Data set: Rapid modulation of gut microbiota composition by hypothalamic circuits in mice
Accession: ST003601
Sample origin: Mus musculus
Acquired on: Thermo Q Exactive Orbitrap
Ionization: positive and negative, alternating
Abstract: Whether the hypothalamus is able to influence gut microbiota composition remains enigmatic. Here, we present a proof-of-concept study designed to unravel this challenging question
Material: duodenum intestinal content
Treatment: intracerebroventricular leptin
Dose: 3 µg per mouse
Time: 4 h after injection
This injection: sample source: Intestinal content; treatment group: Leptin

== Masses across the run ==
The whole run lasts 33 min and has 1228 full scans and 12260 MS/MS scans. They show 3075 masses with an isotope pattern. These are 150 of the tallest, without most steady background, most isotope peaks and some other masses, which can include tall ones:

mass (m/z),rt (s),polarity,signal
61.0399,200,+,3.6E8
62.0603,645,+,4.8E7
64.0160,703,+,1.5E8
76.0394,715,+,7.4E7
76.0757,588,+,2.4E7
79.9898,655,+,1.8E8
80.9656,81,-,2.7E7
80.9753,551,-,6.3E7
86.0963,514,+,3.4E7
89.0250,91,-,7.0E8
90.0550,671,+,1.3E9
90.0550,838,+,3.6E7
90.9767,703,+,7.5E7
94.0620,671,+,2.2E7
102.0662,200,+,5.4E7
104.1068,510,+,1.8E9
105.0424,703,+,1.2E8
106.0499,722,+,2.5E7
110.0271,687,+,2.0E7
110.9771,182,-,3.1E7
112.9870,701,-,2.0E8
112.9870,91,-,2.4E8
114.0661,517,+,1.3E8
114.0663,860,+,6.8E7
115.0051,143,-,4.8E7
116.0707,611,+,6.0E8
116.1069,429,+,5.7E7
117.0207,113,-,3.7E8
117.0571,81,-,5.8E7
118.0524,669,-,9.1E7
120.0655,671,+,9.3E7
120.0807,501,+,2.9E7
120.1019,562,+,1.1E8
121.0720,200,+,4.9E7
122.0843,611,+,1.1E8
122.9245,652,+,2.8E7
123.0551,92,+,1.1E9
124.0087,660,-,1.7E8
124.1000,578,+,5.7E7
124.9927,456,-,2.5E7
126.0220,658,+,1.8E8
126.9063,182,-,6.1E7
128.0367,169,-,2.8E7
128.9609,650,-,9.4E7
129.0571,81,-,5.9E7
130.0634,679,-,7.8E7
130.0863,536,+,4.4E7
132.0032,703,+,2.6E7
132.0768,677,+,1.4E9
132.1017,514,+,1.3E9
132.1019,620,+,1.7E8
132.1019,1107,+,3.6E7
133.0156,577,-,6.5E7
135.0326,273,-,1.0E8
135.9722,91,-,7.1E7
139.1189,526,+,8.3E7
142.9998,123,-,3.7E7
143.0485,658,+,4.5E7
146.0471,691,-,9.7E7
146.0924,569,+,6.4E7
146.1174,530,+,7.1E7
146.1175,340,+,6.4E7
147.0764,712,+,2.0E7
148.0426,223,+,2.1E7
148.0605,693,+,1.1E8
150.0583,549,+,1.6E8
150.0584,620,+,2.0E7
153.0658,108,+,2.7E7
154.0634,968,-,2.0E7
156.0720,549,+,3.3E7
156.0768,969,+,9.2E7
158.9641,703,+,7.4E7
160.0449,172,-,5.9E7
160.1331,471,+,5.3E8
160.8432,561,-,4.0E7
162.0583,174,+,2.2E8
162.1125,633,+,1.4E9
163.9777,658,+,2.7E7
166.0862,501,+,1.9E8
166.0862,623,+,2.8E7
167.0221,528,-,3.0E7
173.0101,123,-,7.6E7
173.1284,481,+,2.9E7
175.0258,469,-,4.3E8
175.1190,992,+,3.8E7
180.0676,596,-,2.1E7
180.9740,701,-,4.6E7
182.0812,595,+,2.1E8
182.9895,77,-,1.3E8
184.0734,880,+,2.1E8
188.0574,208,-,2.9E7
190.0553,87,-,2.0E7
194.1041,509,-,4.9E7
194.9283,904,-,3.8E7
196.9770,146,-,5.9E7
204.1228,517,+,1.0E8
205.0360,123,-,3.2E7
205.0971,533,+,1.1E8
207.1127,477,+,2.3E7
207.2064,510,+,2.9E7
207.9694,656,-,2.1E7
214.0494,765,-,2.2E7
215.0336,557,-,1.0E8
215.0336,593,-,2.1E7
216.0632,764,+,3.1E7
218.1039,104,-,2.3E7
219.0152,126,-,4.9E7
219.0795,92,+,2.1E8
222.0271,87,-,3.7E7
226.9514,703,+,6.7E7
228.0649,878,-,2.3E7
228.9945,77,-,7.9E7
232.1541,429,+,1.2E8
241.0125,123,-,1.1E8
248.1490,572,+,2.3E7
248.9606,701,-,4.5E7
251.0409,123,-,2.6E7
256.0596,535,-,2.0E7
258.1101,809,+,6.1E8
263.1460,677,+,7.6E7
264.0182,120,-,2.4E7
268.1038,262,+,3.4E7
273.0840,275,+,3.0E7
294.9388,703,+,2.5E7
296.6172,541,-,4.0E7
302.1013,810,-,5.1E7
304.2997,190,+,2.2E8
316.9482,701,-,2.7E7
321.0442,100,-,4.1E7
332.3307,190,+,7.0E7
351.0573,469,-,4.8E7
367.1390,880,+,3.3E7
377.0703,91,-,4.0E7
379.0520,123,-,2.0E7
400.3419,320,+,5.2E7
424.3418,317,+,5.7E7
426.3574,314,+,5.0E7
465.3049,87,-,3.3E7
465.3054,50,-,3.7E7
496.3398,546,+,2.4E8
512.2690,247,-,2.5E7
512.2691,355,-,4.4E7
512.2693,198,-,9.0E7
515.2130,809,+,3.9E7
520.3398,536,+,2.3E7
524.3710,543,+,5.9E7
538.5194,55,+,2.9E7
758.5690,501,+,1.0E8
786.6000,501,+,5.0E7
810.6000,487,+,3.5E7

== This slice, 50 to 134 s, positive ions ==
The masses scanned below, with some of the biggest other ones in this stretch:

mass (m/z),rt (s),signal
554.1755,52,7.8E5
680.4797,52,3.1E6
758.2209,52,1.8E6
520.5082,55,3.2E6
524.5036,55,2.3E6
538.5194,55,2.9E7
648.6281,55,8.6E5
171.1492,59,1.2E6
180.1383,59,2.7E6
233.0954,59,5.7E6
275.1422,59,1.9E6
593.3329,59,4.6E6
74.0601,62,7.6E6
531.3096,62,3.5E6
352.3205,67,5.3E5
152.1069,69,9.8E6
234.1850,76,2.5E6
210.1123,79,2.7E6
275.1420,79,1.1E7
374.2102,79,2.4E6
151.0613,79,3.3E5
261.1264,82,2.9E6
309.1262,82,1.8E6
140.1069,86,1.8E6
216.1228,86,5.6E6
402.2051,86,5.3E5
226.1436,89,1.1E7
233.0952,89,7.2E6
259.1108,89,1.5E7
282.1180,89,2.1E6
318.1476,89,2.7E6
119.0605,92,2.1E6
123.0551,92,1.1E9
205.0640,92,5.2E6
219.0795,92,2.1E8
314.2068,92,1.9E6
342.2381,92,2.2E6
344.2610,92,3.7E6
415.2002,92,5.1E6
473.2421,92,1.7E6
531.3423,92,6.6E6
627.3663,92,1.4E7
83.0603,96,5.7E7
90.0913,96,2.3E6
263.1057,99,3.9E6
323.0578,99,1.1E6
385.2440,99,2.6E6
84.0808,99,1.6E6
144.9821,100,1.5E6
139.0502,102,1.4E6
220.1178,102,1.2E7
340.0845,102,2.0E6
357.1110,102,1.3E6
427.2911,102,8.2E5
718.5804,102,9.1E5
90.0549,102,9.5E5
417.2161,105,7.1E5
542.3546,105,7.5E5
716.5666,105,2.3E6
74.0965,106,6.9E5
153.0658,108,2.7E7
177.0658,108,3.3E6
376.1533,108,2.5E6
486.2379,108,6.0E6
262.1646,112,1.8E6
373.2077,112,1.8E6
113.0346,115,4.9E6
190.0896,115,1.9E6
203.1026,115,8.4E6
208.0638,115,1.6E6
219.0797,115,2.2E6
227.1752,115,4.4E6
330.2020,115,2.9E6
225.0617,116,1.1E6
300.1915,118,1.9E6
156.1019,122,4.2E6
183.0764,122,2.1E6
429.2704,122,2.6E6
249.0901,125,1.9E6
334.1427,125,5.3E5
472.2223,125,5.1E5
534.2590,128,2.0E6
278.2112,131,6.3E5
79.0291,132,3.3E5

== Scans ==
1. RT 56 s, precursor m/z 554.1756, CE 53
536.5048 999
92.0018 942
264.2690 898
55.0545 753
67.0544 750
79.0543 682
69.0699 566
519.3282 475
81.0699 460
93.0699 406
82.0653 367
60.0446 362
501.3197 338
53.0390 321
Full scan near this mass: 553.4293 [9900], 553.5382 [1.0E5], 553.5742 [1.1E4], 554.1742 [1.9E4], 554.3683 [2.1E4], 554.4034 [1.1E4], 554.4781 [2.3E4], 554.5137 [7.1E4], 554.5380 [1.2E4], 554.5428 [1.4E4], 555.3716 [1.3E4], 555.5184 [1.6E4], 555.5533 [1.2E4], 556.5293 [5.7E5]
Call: Low-mass fragments fit 93.0699 C7H9+, 82.0653 C5H8N+, 81.0699 C6H9+, 79.0543 C6H7+, 69.0699 C5H9+, 67.0544 C5H7+, 60.0446 C2H6NO+, 55.0545 C4H7+, 53.0390 C4H5+. The spectrum may be mixed.

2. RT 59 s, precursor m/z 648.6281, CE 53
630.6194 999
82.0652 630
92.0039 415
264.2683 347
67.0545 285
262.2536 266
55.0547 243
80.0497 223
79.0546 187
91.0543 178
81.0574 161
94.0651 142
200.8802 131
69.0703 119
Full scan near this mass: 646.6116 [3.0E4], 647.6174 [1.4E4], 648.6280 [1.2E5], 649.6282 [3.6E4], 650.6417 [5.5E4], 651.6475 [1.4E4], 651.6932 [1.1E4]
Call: Likely the lipid Cer 42:2;O2 (C42H81NO3, [M+H]+). Estimated probability 0.74.
Peaks: 630.6194 C42H80NO2+ (loss of H2O); 264.2683 C18H34N+; 262.2536 C18H32N+; 94.0651 C6H8N+; 91.0543 C7H7+; 82.0652 C5H8N+; 80.0497 C5H6N+; 79.0546 C6H7+; 69.0703 C5H9+; 67.0545 C5H7+; 55.0547 C4H7+

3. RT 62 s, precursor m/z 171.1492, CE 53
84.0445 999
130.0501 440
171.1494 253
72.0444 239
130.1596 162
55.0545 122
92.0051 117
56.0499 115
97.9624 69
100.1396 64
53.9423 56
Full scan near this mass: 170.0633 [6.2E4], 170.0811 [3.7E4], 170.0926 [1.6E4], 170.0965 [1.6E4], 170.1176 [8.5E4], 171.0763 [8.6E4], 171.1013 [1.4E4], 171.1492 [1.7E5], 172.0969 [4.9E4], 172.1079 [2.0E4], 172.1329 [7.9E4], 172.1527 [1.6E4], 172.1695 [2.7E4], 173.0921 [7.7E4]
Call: Likely formula C9H18N2O ([M+H]+, ion C9H19N2O+). Estimated probability 0.81.
Ranked candidates for C9H18N2O [M+H]+: 3-Cyclohexyl-1,1-dimethylurea, CN(C)C(=O)NC1CCCCC1: 35%; N,N,4,4,6-pentamethyl-5,6-dihydro-1,3-oxazin-2-amine, CC1CC(C)(C)N=C(N(C)C)O1: 4%; not listed: 61%
Peaks: 171.1494 C9H19N2O+ precursor; 84.0445 C4H6NO+ (loss of C5H13N); 72.0444 C3H6NO+ (loss of C6H13N); 56.0499 C3H6N+; 55.0545 C4H7+

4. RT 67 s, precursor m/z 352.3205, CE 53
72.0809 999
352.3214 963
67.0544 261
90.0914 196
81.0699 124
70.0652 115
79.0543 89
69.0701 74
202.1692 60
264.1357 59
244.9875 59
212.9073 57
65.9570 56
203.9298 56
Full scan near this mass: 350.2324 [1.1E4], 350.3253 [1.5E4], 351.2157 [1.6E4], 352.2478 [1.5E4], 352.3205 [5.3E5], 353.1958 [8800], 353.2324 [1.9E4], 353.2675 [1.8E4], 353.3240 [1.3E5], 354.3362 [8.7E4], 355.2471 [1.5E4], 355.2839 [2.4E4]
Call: [M+H]+ of C22H41NO2; a weak lead is 2-(dimethylamino)ethyl (9Z,12Z)-octadeca-9,12-dienoate, CCCCCC=CCC=CCCCCCCCC(=O)OCCN(C)C or something close to it. Estimated probability 0.54.
Peaks: 352.3214 C22H42NO2+ precursor; 90.0914 C4H12NO+; 81.0699 C6H9+; 79.0543 C6H7+; 72.0809 C4H10N+; 70.0652 C4H8N+; 69.0701 C5H9+; 67.0544 C5H7+

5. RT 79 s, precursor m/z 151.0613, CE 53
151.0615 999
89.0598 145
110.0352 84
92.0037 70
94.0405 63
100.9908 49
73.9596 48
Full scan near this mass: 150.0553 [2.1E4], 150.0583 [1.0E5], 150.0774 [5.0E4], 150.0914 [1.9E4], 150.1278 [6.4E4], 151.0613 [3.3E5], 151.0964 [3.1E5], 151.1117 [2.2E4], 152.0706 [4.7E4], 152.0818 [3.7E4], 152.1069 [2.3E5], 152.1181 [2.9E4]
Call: Ion formula C6H7N4O+; adduct and structure open. A better scan would help confirm this. The spectrum may be mixed.

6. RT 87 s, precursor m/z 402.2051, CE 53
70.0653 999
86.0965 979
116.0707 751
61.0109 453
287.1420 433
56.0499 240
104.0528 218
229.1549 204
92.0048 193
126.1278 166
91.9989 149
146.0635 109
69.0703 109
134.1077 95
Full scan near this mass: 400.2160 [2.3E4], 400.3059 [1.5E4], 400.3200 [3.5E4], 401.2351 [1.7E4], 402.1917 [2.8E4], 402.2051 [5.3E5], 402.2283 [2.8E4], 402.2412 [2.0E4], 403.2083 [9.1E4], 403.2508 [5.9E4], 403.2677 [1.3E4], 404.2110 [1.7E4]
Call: Tentative formulas, best first: C18H32N3O5S+ 0.61. The first would be C18H31N3O5S as [M+H]+. Under C18H32N3O5S+: peaks explained: 287.1420 C13H23N2O3S+, 229.1549 C11H21N2O3+, 146.0635 C6H12NOS+, 126.1278 C8H16N+, 116.0707 C5H10NO2+, 104.0528 C4H10NS+, 91.9989 CH2NO4+, 86.0965 C5H12N+, 70.0653 C4H8N+, 69.0703 C5H9+, 61.0109 C2H5S+, 56.0499 C3H6N+.

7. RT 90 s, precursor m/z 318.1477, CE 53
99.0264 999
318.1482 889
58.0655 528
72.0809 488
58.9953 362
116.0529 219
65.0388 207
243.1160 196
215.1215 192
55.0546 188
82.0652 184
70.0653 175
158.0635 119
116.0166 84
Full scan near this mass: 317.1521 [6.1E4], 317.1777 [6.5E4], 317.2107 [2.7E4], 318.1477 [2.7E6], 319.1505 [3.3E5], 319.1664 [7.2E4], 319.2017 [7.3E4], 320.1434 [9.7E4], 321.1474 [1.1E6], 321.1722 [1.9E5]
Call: Losses from the precursor: C2H5NO2 to 243.1160. Tentative formulas, best first: C13H24N3O4S+ 0.81. The first would be C13H23N3O4S as [M+H]+. Under C13H24N3O4S+: assigned product ions: 243.1160 C11H19N2O2S+, 215.1215 C10H19N2OS+, 158.0635 C7H12NOS+, 116.0529 C5H10NS+, 116.0166 C4H6NOS+, 99.0264 C5H7S+, 82.0652 C5H8N+, 72.0809 C4H10N+, 70.0653 C4H8N+, 65.0388 C5H5+, 58.9953 C2H3S+, 58.0655 C3H8N+, 55.0546 C4H7+.

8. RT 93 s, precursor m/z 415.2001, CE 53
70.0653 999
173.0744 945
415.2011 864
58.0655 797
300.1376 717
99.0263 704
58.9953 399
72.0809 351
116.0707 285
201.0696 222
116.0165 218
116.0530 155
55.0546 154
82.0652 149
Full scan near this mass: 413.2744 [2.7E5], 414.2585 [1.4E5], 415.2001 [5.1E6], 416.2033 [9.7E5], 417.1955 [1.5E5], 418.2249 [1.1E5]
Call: Low-mass fragments fit 116.0707 C5H10NO2+, 82.0652 C5H8N+, 72.0809 C4H10N+, 70.0653 C4H8N+, 58.0655 C3H8N+, 55.0546 C4H7+. Possible markers: 70.0653 (proline immonium). Tentative formulas, best first: C18H31N4O5S+ 0.08.

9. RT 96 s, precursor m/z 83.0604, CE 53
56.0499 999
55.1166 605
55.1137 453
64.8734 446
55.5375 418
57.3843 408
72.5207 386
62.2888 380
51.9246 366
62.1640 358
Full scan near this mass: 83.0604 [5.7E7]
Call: Ion formula C4H7N2+; adduct and structure open. A better scan would help confirm this. Much of the strong signal is not assigned to this ion.

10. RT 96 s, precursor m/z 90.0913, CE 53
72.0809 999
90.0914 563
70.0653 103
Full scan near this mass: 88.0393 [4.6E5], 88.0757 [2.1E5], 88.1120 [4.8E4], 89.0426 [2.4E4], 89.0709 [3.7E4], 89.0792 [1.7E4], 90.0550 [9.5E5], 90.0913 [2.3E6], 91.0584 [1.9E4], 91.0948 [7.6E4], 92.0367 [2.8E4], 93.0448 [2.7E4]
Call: Likely Dimethylethanolamine, CN(C)CCO (C4H11NO, [M+H]+). Estimated probability 0.77. Class: Organonitrogen compounds.
Ranked candidates for C4H11NO [M+H]+: Dimethylethanolamine, CN(C)CCO: 77%; not listed: 23%
Peaks: 90.0914 C4H12NO+ precursor; 72.0809 C4H10N+ (loss of H2O)

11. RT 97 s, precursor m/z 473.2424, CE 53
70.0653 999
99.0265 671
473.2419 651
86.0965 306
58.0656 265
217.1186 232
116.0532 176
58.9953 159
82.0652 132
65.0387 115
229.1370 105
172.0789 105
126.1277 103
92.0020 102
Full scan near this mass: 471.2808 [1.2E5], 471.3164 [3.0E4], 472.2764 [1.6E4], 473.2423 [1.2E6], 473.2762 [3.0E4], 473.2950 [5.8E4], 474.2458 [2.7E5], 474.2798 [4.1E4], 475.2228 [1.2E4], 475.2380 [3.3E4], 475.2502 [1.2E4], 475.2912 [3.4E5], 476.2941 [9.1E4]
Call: Low-mass fragments fit 126.1277 C8H16N+, 86.0965 C5H12N+, 82.0652 C5H8N+, 70.0653 C4H8N+, 65.0387 C5H5+, 58.0656 C3H8N+. Possible markers: 86.0965 (leucine or isoleucine immonium), 70.0653 (proline immonium). Tentative formulas, best first: C21H37N4O6S+ 0.29.

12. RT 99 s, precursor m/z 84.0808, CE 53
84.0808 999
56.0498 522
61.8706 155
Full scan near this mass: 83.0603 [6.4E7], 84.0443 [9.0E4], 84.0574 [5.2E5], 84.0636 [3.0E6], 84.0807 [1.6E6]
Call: Ion formula C5H10N+; adduct and structure open. A better scan would help confirm this. Estimated probability 0.98. The spectrum may be mixed.
Ranked candidates for C5H9N [M+H]+: Pentanenitrile, CCCCC#N: 9%; 2-Methylbutyronitrile, CCC(C)C#N: 4%; not listed: 87%
Peaks: 84.0808 C5H10N+ precursor; 56.0498 C3H6N+ (loss of C2H4)

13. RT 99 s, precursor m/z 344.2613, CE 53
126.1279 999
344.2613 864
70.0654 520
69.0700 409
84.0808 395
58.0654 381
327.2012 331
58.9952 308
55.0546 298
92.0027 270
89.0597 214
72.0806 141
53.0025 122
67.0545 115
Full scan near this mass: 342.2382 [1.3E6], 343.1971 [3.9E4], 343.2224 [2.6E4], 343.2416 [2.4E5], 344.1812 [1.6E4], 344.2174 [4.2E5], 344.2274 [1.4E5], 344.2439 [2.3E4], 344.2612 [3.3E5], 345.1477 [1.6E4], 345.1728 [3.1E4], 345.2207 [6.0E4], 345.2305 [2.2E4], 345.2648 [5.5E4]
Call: Low-mass fragments fit 126.1279 C8H16N+, 89.0597 C4H9O2+, 84.0808 C5H10N+, 72.0806 C4H10N+, 70.0654 C4H8N+, 69.0700 C5H9+, 67.0545 C5H7+, 58.0654 C3H8N+, 55.0546 C4H7+. Possible markers: 89.0597 (polyethylene glycol unit), 84.0808 (lysine or pipecolate immonium), 70.0654 (proline immonium). Tentative formulas, best first: C19H38NO2S+ 0.11. The spectrum may be mixed.

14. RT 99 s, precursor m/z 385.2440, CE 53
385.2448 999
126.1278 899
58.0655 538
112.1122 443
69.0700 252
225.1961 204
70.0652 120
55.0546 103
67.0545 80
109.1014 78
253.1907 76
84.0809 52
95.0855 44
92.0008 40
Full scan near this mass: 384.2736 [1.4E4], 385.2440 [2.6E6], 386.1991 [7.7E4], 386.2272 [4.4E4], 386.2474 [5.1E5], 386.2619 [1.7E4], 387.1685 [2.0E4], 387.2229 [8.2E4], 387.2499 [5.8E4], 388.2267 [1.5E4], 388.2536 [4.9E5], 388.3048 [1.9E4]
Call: Low-mass fragments fit 126.1278 C8H16N+, 112.1122 C7H14N+, 109.1014 C8H13+, 84.0809 C5H10N+, 70.0652 C4H8N+, 69.0700 C5H9+, 67.0545 C5H7+, 58.0655 C3H8N+, 55.0546 C4H7+. Tentative formulas, best first: C18H33N4O5+ 0.31.

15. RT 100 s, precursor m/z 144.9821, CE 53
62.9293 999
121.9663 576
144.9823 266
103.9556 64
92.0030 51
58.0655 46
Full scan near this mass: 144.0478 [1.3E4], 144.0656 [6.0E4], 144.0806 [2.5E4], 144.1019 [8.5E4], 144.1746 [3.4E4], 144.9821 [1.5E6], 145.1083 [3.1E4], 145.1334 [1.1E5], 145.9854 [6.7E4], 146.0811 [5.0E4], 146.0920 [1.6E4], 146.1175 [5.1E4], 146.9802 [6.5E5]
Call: Reads as inorganic or metal-containing ion. Estimated probability 0.80.

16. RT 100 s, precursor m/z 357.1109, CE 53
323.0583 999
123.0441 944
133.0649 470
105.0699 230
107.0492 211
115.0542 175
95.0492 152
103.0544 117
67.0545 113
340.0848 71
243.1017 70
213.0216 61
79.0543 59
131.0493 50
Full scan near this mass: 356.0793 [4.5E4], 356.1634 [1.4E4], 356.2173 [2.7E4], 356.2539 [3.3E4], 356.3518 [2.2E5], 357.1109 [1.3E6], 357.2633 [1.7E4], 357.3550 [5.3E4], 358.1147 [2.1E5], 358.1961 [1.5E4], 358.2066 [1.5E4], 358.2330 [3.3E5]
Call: Ion formula C15H21N2O6S+; adduct and structure open. Another ion of the same compound would help confirm this. Estimated probability 0.91.
Peaks: 340.0848 C15H18NO6S+ (loss of NH3); 213.0216 C9H9O4S+; 133.0649 C9H9O+; 131.0493 C9H7O+; 123.0441 C7H7O2+; 115.0542 C9H7+; 107.0492 C7H7O+; 105.0699 C8H9+; 103.0544 C8H7+; 95.0492 C6H7O+; 79.0543 C6H7+; 67.0545 C5H7+

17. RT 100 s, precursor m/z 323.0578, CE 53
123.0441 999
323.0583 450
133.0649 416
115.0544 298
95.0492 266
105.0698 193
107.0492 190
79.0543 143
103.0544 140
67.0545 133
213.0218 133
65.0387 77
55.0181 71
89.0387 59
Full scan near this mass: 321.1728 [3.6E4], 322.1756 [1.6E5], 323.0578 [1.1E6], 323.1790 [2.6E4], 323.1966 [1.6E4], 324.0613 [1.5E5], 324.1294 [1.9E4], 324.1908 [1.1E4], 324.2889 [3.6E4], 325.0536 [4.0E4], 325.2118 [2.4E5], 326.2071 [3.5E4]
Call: Elutes with scan 16, and together they fit one molecule, C15H17NO6S, as [M+NH4]+ there and [M+H-NH3]+ here. So this ion is probably C15H15O6S+.
Ranked candidates for C15H14O6S [M+H]+: O=S(=O)(O)Oc1ccc(C2COc3cc(O)ccc3C2)cc1: 25%; not listed: 75%
Peaks: 323.0583 C15H15O6S+ precursor; 213.0218 C9H9O4S+; 133.0649 C9H9O+; 123.0441 C7H7O2+; 115.0544 C9H7+; 107.0492 C7H7O+; 105.0698 C8H9+; 103.0544 C8H7+; 95.0492 C6H7O+; 89.0387 C7H5+; 79.0543 C6H7+; 67.0545 C5H7+; 65.0387 C5H5+; 55.0181 C3H3O+

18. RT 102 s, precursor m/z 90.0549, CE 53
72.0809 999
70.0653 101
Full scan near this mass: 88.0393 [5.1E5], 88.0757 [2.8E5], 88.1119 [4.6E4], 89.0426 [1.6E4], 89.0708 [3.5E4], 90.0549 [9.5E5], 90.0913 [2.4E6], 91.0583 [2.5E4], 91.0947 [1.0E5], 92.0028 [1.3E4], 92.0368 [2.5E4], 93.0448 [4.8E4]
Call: Ion formula C3H8NO2+; adduct and structure open. Much of the strong signal is not assigned to this ion. The spectrum may be mixed.

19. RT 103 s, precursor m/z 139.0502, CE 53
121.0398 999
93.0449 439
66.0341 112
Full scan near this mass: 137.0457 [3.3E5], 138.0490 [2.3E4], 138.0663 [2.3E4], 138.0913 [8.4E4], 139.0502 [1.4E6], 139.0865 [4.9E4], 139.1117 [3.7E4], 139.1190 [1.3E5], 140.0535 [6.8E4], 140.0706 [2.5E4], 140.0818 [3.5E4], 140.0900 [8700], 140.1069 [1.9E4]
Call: [M+H]+ of C6H6N2O2; probably Urocanic acid, O=C(O)C=Cc1cnc[nH]1 or a near isomer. Estimated probability 0.73.
Ranked candidates for C6H6N2O2 [M+H]+: Urocanic acid, O=C(O)C=Cc1cnc[nH]1: 39%; not listed: 61%
Peaks: 121.0398 C6H5N2O+ (loss of H2O); 93.0449 C5H5N2+ (loss of CH2O2); 66.0341 C4H4N+ (loss of C2H3NO2)

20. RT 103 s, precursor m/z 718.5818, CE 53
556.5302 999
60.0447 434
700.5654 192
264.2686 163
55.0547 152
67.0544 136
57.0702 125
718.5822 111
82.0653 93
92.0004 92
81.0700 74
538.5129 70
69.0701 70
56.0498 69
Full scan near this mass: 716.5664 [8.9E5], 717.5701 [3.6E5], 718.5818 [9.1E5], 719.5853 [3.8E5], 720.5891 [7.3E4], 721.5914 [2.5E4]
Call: Likely the lipid HexCer 34:0;O3 (C40H79NO9, [M+H]+). Estimated probability 0.86.
Peaks: 718.5822 C40H80NO9+ precursor; 556.5302 C34H70NO4+; 264.2686 C18H34N+; 82.0653 C5H8N+; 81.0700 C6H9+; 69.0701 C5H9+; 67.0544 C5H7+; 60.0447 C2H6NO+; 57.0702 C4H9+; 56.0498 C3H6N+; 55.0547 C4H7+

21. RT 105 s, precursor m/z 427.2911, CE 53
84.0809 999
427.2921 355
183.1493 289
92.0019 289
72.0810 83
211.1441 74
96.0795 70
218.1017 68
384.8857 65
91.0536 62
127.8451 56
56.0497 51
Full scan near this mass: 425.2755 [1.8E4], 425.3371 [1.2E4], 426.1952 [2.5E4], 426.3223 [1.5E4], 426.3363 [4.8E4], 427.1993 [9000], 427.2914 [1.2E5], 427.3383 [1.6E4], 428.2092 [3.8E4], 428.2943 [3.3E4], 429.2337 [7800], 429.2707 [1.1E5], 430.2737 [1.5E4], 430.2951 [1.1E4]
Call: Low-mass fragments fit 84.0809 C5H10N+, 72.0810 C4H10N+, 56.0497 C3H6N+. Possible markers: 84.0809 (lysine or pipecolate immonium). Tentative formulas, best first: C21H39N4O5+ 0.12.

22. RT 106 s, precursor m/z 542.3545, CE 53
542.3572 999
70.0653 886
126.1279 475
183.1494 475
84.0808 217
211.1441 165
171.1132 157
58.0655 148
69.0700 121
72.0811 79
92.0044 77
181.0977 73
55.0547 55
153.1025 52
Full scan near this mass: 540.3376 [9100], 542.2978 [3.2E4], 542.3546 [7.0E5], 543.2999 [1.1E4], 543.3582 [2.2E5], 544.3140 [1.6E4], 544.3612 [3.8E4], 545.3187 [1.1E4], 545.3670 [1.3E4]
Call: Likely formula C26H47N5O7 ([M+H]+, ion C26H48N5O7+). Estimated probability 0.75.
Peaks: 542.3572 C26H48N5O7+ precursor; 211.1441 C11H19N2O2+; 183.1494 C10H19N2O+; 181.0977 C9H13N2O2+; 171.1132 C8H15N2O2+; 153.1025 C8H13N2O+; 126.1279 C8H16N+; 84.0808 C5H10N+; 72.0811 C4H10N+; 70.0653 C4H8N+; 69.0700 C5H9+; 58.0655 C3H8N+; 55.0547 C4H7+

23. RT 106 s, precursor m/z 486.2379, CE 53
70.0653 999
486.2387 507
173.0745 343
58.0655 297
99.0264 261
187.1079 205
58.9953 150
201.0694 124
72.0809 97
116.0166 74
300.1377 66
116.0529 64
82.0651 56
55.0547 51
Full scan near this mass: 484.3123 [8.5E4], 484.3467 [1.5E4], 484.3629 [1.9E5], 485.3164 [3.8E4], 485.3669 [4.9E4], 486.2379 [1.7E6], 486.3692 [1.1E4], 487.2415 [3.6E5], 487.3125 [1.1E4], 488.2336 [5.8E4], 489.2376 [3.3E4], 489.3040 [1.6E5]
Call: Low-mass fragments fit 82.0651 C5H8N+, 72.0809 C4H10N+, 70.0653 C4H8N+, 58.0655 C3H8N+, 55.0547 C4H7+. Possible markers: 70.0653 (proline immonium).

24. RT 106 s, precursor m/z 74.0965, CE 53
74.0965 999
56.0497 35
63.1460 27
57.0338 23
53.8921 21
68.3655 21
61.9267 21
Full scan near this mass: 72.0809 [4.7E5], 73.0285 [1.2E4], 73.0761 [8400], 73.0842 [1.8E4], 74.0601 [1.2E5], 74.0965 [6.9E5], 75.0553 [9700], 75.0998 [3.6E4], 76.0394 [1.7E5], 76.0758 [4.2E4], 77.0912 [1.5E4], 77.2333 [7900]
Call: Tentative composition C4H12N+.

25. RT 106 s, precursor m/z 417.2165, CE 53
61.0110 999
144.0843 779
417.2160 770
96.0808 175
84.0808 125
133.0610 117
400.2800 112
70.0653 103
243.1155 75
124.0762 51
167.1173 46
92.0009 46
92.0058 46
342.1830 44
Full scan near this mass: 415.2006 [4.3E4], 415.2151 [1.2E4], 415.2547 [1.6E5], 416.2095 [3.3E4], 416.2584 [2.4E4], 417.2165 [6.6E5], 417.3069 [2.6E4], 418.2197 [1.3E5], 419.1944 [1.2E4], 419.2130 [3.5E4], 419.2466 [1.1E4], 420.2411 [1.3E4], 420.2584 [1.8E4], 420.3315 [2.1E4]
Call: Low-mass fragments fit 124.0762 C7H10NO+, 96.0808 C6H10N+, 84.0808 C5H10N+, 70.0653 C4H8N+. Tentative formulas, best first: C18H33N4O5S+ 0.46.

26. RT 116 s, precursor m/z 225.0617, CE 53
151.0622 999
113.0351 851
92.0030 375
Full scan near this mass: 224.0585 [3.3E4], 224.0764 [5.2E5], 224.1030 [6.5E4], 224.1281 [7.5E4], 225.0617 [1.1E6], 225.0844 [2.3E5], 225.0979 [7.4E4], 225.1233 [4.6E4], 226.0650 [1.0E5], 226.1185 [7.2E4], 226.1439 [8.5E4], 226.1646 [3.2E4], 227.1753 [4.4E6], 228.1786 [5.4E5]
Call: Tentative composition C8H9N4O4+. Estimated probability 0.77.
Peaks: 151.0622 C6H7N4O+ (loss of C2H2O3); 113.0351 C4H5N2O2+

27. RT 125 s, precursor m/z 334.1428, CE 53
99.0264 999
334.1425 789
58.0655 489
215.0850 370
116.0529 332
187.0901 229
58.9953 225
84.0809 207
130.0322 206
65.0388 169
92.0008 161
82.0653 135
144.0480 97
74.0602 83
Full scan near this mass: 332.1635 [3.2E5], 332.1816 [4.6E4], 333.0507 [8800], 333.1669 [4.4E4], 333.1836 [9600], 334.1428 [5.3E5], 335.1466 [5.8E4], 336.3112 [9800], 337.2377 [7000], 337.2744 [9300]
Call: Tentative formulas, best first: C13H24N3O5S+ 0.84. The first would be C13H23N3O5S as [M+H]+. Under C13H24N3O5S+: assigned ions: 215.0850 C9H15N2O2S+, 187.0901 C8H15N2OS+, 144.0480 C6H10NOS+, 130.0322 C5H8NOS+, 116.0529 C5H10NS+, 99.0264 C5H7S+, 84.0809 C5H10N+, 82.0653 C5H8N+, 74.0602 C3H8NO+, 65.0388 C5H5+, 58.9953 C2H3S+, 58.0655 C3H8N+.

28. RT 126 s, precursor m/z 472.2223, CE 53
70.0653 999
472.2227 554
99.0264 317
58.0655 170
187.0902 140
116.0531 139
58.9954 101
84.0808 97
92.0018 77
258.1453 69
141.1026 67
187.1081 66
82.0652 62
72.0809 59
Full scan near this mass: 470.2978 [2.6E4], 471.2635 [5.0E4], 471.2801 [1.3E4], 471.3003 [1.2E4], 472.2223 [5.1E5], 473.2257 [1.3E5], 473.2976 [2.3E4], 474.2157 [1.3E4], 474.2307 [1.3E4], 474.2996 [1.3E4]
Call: Low-mass fragments fit 141.1026 C7H13N2O+, 84.0808 C5H10N+, 82.0652 C5H8N+, 72.0809 C4H10N+, 70.0653 C4H8N+, 58.0655 C3H8N+. Possible markers: 70.0653 (proline immonium). Tentative formulas, best first: C20H34N5O6S+ 0.44.

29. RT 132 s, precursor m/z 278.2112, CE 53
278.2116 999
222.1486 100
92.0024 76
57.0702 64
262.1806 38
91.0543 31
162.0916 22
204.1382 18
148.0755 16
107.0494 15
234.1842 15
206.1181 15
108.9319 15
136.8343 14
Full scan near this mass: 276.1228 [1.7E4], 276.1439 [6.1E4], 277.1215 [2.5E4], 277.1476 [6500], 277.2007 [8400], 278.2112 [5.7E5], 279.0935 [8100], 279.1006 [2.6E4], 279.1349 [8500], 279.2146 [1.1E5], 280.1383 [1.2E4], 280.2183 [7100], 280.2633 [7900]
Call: Likely formula C17H27NO2 ([M+H]+, ion C17H28NO2+). Estimated probability 0.86.
Peaks: 278.2116 C17H28NO2+ precursor; 262.1806 C16H24NO2+ (loss of CH4); 222.1486 C13H20NO2+ (loss of C4H8); 206.1181 C12H16NO2+ (loss of C5H12); 204.1382 C13H18NO+ (loss of C4H10O); 162.0916 C10H12NO+; 148.0755 C9H10NO+; 107.0494 C7H7O+; 91.0543 C7H7+; 57.0702 C4H9+

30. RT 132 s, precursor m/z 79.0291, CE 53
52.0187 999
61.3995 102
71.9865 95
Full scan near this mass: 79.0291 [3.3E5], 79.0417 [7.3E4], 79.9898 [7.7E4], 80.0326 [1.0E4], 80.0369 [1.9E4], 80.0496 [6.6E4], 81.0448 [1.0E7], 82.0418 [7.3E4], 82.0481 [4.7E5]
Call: Likely formula C4H2N2 ([M+H]+, ion C4H3N2+). A better scan would help confirm this. Estimated probability 0.78.
Peaks: 52.0187 C3H2N+ (loss of HCN)

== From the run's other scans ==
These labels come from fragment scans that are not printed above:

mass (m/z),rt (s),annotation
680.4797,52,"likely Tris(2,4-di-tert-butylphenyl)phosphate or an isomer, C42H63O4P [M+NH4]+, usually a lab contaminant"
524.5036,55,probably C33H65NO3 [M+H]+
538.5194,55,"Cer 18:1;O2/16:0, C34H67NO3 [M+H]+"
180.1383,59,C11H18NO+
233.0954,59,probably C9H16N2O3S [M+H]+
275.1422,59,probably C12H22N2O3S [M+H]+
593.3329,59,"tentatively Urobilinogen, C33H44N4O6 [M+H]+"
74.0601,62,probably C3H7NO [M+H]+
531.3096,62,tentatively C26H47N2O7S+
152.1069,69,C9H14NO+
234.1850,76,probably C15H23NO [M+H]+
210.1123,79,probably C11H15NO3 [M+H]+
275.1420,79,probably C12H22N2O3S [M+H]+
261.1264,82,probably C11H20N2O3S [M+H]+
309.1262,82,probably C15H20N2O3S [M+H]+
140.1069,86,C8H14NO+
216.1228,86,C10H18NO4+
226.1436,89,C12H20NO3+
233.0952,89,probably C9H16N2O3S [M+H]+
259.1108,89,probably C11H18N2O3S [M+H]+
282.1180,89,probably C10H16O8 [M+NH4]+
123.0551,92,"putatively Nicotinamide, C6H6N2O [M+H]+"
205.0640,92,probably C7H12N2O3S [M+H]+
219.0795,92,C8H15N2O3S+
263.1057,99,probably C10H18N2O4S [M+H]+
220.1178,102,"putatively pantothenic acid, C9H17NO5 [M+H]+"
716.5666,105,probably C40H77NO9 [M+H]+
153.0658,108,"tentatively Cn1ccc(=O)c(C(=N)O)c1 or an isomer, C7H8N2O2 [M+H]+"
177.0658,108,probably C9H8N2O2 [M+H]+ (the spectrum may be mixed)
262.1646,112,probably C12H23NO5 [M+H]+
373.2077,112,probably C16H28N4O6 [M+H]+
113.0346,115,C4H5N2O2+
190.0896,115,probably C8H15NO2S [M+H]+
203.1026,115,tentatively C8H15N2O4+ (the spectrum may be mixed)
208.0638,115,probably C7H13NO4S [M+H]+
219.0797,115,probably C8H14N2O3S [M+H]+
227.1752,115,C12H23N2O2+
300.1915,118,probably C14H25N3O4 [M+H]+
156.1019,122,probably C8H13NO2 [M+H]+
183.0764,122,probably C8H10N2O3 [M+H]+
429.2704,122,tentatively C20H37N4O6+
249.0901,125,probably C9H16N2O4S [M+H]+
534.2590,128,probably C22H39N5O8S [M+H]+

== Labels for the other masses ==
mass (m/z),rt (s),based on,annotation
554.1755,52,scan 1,unlabelled
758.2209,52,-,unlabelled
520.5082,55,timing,probably [M+H-H2O]+ of the molecule that gives 538.5194 (Cer 18:1;O2/16:0)
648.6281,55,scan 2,"likely Cer 42:2;O2, C42H81NO3 [M+H]+"
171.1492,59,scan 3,probably C9H18N2O [M+H]+
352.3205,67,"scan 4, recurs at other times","tentatively 2-(dimethylamino)ethyl (9Z,12Z)-octadeca-9,12-dienoate or an isomer, C22H41NO2 [M+H]+ (perhaps background, or a peak's tail)"
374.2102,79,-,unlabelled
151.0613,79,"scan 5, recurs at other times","probably C6H7N4O+ (the spectrum may be mixed) (perhaps background, or a peak's tail)"
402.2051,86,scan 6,unlabelled
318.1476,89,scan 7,unlabelled
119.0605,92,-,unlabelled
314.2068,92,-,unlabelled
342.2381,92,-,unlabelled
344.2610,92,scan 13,unlabelled
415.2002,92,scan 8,unlabelled
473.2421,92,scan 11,unlabelled
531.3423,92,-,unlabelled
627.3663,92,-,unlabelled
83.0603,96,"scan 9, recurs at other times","probably C4H7N2+ (the spectrum may be mixed) (perhaps background, or a peak's tail)"
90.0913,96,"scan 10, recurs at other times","likely Dimethylethanolamine, C4H11NO [M+H]+ (perhaps background, or a peak's tail)"
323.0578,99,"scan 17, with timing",probably [M+H-NH3]+ of the molecule that gives 357.1110 (C15H17NO6S)
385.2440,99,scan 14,unlabelled
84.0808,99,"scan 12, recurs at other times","probably C5H10N+ (the spectrum may be mixed) (perhaps background, or a peak's tail)"
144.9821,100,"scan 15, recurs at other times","probably an inorganic or metal-containing ion (perhaps background, or a peak's tail)"
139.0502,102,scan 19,"likely Urocanic acid or an isomer, C6H6N2O2 [M+H]+"
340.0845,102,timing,probably [M+H]+ of the molecule that gives 357.1110 (C15H17NO6S)
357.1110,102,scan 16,"probably C15H21N2O6S+, which with 340.0845 and 323.0578 fits [M+NH4]+ of C15H17NO6S"
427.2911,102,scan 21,unlabelled
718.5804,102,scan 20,"likely HexCer 34:0;O3, C40H79NO9 [M+H]+"
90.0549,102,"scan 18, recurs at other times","probably C3H8NO2+ (the spectrum may be mixed) (perhaps background, or a peak's tail)"
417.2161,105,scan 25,unlabelled
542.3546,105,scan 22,probably C26H47N5O7 [M+H]+
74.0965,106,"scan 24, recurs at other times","tentatively C4H12N+ (perhaps background, or a peak's tail)"
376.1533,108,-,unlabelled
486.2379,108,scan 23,unlabelled
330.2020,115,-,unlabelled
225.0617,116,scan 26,tentatively C8H9N4O4+
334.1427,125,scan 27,unlabelled
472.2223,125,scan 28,unlabelled
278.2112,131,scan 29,probably C17H27NO2 [M+H]+
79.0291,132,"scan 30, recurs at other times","probably C4H2N2 [M+H]+ (perhaps background, or a peak's tail)"

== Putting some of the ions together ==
- At 55 s, 2 masses probably come from one molecule, Cer 18:1;O2/16:0 (C34H67NO3): 538.5194 [M+H]+ and 520.5082 [M+H-H2O]+.
- At 102 s, 3 masses probably come from one molecule, C15H17NO6S: 357.1110 [M+NH4]+, 340.0845 [M+H]+ and 323.0578 [M+H-NH3]+.